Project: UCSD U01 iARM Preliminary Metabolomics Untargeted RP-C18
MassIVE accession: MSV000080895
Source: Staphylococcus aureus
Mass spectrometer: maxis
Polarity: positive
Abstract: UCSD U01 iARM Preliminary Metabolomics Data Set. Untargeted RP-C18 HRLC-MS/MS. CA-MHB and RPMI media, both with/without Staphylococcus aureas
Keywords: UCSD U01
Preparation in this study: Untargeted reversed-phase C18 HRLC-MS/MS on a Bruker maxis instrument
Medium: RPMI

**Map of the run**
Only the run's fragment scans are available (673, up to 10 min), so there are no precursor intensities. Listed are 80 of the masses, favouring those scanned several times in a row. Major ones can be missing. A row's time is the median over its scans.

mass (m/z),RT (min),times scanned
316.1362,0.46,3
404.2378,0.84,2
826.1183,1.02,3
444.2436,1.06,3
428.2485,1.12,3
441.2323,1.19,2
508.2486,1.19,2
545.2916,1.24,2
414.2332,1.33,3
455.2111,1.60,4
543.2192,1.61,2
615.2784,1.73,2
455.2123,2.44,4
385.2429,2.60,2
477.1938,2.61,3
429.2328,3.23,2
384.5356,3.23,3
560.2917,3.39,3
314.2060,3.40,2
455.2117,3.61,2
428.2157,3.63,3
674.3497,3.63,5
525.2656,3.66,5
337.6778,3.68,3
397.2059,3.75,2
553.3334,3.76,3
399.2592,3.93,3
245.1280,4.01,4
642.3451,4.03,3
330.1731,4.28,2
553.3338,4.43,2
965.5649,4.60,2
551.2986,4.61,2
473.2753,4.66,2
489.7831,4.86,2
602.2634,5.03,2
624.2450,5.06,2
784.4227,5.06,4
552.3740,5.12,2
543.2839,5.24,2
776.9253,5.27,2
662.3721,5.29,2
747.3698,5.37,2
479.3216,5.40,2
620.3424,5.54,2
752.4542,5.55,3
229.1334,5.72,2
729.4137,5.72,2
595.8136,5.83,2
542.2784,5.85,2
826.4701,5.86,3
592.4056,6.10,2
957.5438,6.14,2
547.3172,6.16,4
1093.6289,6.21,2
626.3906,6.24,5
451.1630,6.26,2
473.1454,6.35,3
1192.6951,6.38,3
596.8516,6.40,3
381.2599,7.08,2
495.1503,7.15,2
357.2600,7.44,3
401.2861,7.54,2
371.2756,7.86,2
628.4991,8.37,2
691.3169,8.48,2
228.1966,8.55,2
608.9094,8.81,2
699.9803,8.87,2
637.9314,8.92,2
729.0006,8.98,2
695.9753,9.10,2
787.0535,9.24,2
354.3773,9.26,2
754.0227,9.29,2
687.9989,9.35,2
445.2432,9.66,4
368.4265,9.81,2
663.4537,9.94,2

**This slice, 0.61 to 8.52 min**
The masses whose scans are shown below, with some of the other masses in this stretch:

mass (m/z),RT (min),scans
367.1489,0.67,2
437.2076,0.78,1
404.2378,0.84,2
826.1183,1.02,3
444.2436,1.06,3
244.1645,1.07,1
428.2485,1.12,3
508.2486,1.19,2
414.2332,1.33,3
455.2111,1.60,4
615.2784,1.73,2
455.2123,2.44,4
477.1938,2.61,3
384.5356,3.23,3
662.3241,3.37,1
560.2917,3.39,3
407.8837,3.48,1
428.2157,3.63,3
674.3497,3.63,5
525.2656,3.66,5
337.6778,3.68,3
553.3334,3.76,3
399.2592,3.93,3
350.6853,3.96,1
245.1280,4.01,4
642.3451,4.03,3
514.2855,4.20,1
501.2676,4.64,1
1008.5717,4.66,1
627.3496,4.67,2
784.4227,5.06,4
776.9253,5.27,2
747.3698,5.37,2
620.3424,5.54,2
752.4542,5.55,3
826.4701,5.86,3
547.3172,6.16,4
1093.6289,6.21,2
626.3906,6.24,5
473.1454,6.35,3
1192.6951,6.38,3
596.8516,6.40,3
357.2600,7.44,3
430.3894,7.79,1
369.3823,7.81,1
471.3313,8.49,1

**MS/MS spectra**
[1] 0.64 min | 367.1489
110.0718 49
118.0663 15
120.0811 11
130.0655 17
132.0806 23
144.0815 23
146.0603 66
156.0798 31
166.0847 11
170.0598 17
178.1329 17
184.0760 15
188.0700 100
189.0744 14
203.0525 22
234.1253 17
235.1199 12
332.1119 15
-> [M+H]+ of C17H22N2O7; a weak lead is 1-beta-D-Glucopyranosyl-L-tryptophan, NC(Cc1cn(C2OC(CO)C(O)C(O)C2O)c2ccccc12)C(=O)O or something close to it. Confidence 0.67.
Assigned peaks:
  118.0663 = C8H8N+
  120.0811 = C8H10N+
  130.0655 = C9H8N+
  132.0806 = C9H10N+
  144.0815 = C10H10N+
  146.0603 = C9H8NO+
  156.0798 = C11H10N+
  170.0598 = C11H8NO+
  184.0760 = C12H10NO+
  188.0700 = C11H10NO2+
  235.1199 = C10H19O6+
  332.1119 = C17H18NO6+
Chance of each structure for C17H22N2O7 [M+H]+:
  1-beta-D-Glucopyranosyl-L-tryptophan, NC(Cc1cn(C2OC(CO)C(O)C(O)C2O)c2ccccc12)C(=O)O 0.13
  none of these 0.87

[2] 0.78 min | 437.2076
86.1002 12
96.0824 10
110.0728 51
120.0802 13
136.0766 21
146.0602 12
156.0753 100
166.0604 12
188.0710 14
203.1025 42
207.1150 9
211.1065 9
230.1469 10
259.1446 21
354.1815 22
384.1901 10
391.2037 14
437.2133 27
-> Mass differences fit CH2O2 to 391.2037. By mass alone: 96.0824 C6H10N+.

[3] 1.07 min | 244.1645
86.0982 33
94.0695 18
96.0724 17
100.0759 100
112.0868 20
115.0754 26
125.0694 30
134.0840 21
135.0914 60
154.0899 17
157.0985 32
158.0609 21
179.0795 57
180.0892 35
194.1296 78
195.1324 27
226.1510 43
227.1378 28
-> Candidate ion formulas, none certain: C11H22N3O3+, score 0.90. Top candidate: [M+H]+ of C11H21N3O3. Under C11H22N3O3+: assigned ions: 227.1378 C11H19N2O3+, 194.1296 C10H16N3O+, 157.0985 C7H13N2O2+, 135.0914 C8H11N2+, 115.0754 C6H11O2+, 112.0868 C5H10N3+, 100.0759 C5H10NO+, 86.0982 C5H12N+. Mass differences fit NH3 to 227.1378.

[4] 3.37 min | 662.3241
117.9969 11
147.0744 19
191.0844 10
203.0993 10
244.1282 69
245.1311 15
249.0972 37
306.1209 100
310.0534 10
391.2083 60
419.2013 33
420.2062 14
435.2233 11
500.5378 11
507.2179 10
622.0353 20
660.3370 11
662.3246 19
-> Likely formula C29H43N9O9 ([M+H]+, ion C29H44N9O9+). This scan alone may not settle the call. Confidence 0.91.
Chance of each structure for C29H43N9O9 [M+H]+:
  CC(C)CC(NC(=O)CNC(=O)C(Cc1cnc[nH]1)NC(=O)C1CCC(=O)N1)C(=O)N1CCCC1C(=O)NC(CCC(N)=O)C(=O)O (in silico) 0.11
  CCC(C)C(NC(=O)CNC(=O)C(Cc1cnc[nH]1)NC(=O)C1CCC(=O)N1)C(=O)N1CCCC1C(=O)NC(CCC(N)=O)C(=O)O (in silico) 0.08
  none of these 0.81

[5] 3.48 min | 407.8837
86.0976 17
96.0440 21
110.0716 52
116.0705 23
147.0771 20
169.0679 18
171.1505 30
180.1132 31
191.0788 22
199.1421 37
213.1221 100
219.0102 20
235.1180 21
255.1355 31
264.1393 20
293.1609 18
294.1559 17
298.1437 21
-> By mass alone: 116.0705 C5H10NO2+, 86.0976 C5H12N+. Possible markers: 86.0976 (leucine or isoleucine immonium).

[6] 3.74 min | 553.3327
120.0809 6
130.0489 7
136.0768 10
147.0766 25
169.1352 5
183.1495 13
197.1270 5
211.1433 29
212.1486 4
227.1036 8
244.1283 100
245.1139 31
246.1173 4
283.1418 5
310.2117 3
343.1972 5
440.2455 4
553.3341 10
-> [M+H]+ of C26H44N6O7; a weak lead is CC(C)CC(N)C(=O)N1CCCC1C(=O)NC(C(=O)N1CCCC1C(=O)NC(CCC(N)=O)C(=O)O)C(C)C or something close to it. Confidence 0.57.
Assigned peaks:
  120.0809 = C8H10N+
  136.0768 = C8H10NO+
  147.0766 = C5H11N2O3+
  169.1352 = C9H17N2O+
  183.1495 = C10H19N2O+
  553.3341 = precursor

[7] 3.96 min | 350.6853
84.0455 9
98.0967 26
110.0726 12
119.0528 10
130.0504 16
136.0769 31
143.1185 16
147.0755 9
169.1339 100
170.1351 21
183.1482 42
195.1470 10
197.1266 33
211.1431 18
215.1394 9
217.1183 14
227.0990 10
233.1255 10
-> By mass alone: 147.0755 C5H11N2O3+, 98.0967 C6H12N+, 84.0455 C4H6NO+.

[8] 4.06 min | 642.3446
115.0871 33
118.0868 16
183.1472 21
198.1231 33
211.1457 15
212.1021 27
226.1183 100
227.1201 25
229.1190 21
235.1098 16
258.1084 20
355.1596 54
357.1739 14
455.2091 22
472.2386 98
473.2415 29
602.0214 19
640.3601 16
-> Likely formula C28H47N7O10 ([M+H]+, ion C28H48N7O10+). Confidence 0.87.
Assigned peaks:
  115.0871 = C5H11N2O+
  118.0868 = C5H12NO2+
  211.1457 = C11H19N2O2+
  226.1183 = C10H16N3O3+
  235.1098 = C12H15N2O3+

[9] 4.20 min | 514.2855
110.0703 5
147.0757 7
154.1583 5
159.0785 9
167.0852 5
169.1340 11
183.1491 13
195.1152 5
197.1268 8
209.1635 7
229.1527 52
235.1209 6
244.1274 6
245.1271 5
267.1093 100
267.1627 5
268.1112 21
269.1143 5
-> Likely formula C23H39N5O8 ([M+H]+, ion C23H40N5O8+). This scan alone may not settle the call. Confidence 0.89.
Assigned peaks:
  110.0703 = C5H8N3+
  154.1583 = C10H20N+
  159.0785 = C6H11N2O3+
  167.0852 = C13H11+
  169.1340 = C9H17N2O+
  183.1491 = C10H19N2O+
  195.1152 = C10H15N2O2+
  197.1268 = C5H17N4O4+

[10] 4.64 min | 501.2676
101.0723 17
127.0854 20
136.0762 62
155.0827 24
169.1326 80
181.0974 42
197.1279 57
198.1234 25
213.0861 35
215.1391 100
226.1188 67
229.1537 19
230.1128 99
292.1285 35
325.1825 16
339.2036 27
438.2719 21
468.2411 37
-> Best ion formula, uncertain: C21H37N6O8+. The call may need more than this one scan. Confidence 0.58.
Assigned peaks:
  101.0723 = C4H9N2O+
  136.0762 = C8H10NO+
  155.0827 = C7H11N2O2+
  181.0974 = C9H13N2O2+
  198.1234 = C9H16N3O2+
  215.1391 = C10H19N2O3+
  226.1188 = C10H16N3O3+
  229.1537 = C11H21N2O3+
  325.1825 = C10H25N6O6+

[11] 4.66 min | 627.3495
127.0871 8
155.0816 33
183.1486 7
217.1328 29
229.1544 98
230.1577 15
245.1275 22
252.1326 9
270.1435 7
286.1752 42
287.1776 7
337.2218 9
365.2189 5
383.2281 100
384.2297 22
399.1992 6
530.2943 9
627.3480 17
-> Likely Isoleucine, L-prolyl-phenylalanyl-prolylglycyl-prolyl-, CCC(C)C(NC(=O)C1CCCN1C(=O)CNC(=O)C1CCCN1C(=O)C(Cc1ccccc1)NC(=O)C1CCCN1)C(=O)O or a close isomer (C32H46N6O7, [M+H]+). Confidence 0.71.
Assigned peaks:
  127.0871 = C6H11N2O+
  155.0816 = C7H11N2O2+
  229.1544 = C11H21N2O3+
  399.1992 = C16H27N6O6+
  530.2943 = C27H40N5O6+

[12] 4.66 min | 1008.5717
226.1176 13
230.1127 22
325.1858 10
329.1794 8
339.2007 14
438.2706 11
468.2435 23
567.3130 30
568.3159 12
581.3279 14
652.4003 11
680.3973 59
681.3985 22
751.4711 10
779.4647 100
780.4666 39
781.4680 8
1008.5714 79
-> [M+H]+ of C46H77N11O14; a weak lead is CCC(C)C(NC(=O)C(CCC(=O)O)NC(=O)C(CC(C)C)NC(=O)C(CCC(N)=O)NC(=O)C1CCCN1C(=O)C(N)C(C)C)C(=O)NC(C(=O)N1CCCC1C(=O)NC(CC(N)=O)C(=O)O)C(C)C or something close to it. Confidence 0.63.

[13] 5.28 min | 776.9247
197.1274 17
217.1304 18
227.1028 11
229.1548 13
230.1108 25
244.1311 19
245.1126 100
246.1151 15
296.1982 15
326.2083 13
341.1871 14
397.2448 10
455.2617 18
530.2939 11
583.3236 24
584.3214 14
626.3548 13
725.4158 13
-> No annotation.

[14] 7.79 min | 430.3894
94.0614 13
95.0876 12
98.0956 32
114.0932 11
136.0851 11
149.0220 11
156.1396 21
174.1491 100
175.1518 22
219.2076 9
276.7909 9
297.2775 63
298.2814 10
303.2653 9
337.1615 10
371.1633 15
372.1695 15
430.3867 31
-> [M]+ of C25H52NO4; a weak lead is bis(2-hydroxyethyl)-methyl-(2-octadecanoyloxyethyl)azanium, CCCCCCCCCCCCCCCCCC(=O)OCC[N+](C)(CCO)CCO or something close to it. This scan alone may not settle the call. Confidence 0.50.
Assigned peaks:
  95.0876 = C7H11+
  98.0956 = C6H12N+
  114.0932 = C6H12NO+
  156.1396 = C9H18NO+
  174.1491 = C9H20NO2+
  297.2775 = C19H37O2+
  430.3867 = precursor

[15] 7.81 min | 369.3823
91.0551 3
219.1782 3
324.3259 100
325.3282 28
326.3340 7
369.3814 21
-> Candidate ion formulas, none certain: C23H49N2O+, score 0.15. Mass differences fit C2H7N to 324.3259.

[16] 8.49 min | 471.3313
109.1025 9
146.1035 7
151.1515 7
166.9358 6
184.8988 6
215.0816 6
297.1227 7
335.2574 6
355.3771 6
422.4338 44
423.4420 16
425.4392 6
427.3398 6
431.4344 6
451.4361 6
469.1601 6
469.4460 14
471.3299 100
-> Mass differences fit CO2 to 427.3398. By mass alone: 109.1025 C8H13+.

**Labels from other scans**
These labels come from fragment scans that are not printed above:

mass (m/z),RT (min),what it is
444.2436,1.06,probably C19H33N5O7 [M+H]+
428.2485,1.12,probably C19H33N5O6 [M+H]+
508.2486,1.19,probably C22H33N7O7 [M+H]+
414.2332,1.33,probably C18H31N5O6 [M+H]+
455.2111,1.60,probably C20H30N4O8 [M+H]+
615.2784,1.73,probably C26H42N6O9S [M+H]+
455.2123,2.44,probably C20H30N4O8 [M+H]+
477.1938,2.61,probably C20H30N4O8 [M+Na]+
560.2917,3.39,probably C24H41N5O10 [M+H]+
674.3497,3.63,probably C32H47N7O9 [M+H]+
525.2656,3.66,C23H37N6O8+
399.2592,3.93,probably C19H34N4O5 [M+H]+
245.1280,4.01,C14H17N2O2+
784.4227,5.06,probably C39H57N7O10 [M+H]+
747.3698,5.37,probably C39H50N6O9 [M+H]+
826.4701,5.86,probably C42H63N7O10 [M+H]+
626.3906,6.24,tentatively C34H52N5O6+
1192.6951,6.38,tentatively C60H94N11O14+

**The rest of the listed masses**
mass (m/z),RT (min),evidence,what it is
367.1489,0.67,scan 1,"tentatively 1-beta-D-Glucopyranosyl-L-tryptophan or an isomer, C17H22N2O7 [M+H]+"
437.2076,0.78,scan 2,unknown
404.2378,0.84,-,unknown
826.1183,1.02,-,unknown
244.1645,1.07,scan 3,unknown
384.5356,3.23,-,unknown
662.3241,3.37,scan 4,probably C29H43N9O9 [M+H]+
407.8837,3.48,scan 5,unknown
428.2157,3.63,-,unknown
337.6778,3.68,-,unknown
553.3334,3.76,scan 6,"tentatively CC(C)CC(N)C(=O)N1CCCC1C(=O)NC(C(=O)N1CCCC1C(=O)NC(CCC(N)=O)C(=O)O)C(C)C or an isomer, C26H44N6O7 [M+H]+"
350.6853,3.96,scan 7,unknown
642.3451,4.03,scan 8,probably C28H47N7O10 [M+H]+
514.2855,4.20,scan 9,probably C23H39N5O8 [M+H]+
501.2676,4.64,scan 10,tentatively C21H37N6O8+
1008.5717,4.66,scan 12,"tentatively CCC(C)C(NC(=O)C(CCC(=O)O)NC(=O)C(CC(C)C)NC(=O)C(CCC(N)=O)NC(=O)C1CCCN1C(=O)C(N)C(C)C)C(=O)NC(C(=O)N1CCCC1C(=O)NC(CC(N)=O)C(=O)O)C(C)C or an isomer, C46H77N11O14 [M+H]+"
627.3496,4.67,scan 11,"likely Isoleucine, L-prolyl-phenylalanyl-prolylglycyl-prolyl- or an isomer, C32H46N6O7 [M+H]+"
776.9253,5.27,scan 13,unknown
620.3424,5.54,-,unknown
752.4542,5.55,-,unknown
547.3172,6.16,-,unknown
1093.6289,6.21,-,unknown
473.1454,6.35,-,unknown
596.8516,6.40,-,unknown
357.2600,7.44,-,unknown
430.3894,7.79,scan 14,"tentatively bis(2-hydroxyethyl)-methyl-(2-octadecanoyloxyethyl)azanium or an isomer, C25H52NO4 [M]+, usually a lab contaminant"
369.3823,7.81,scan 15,unknown
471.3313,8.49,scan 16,unknown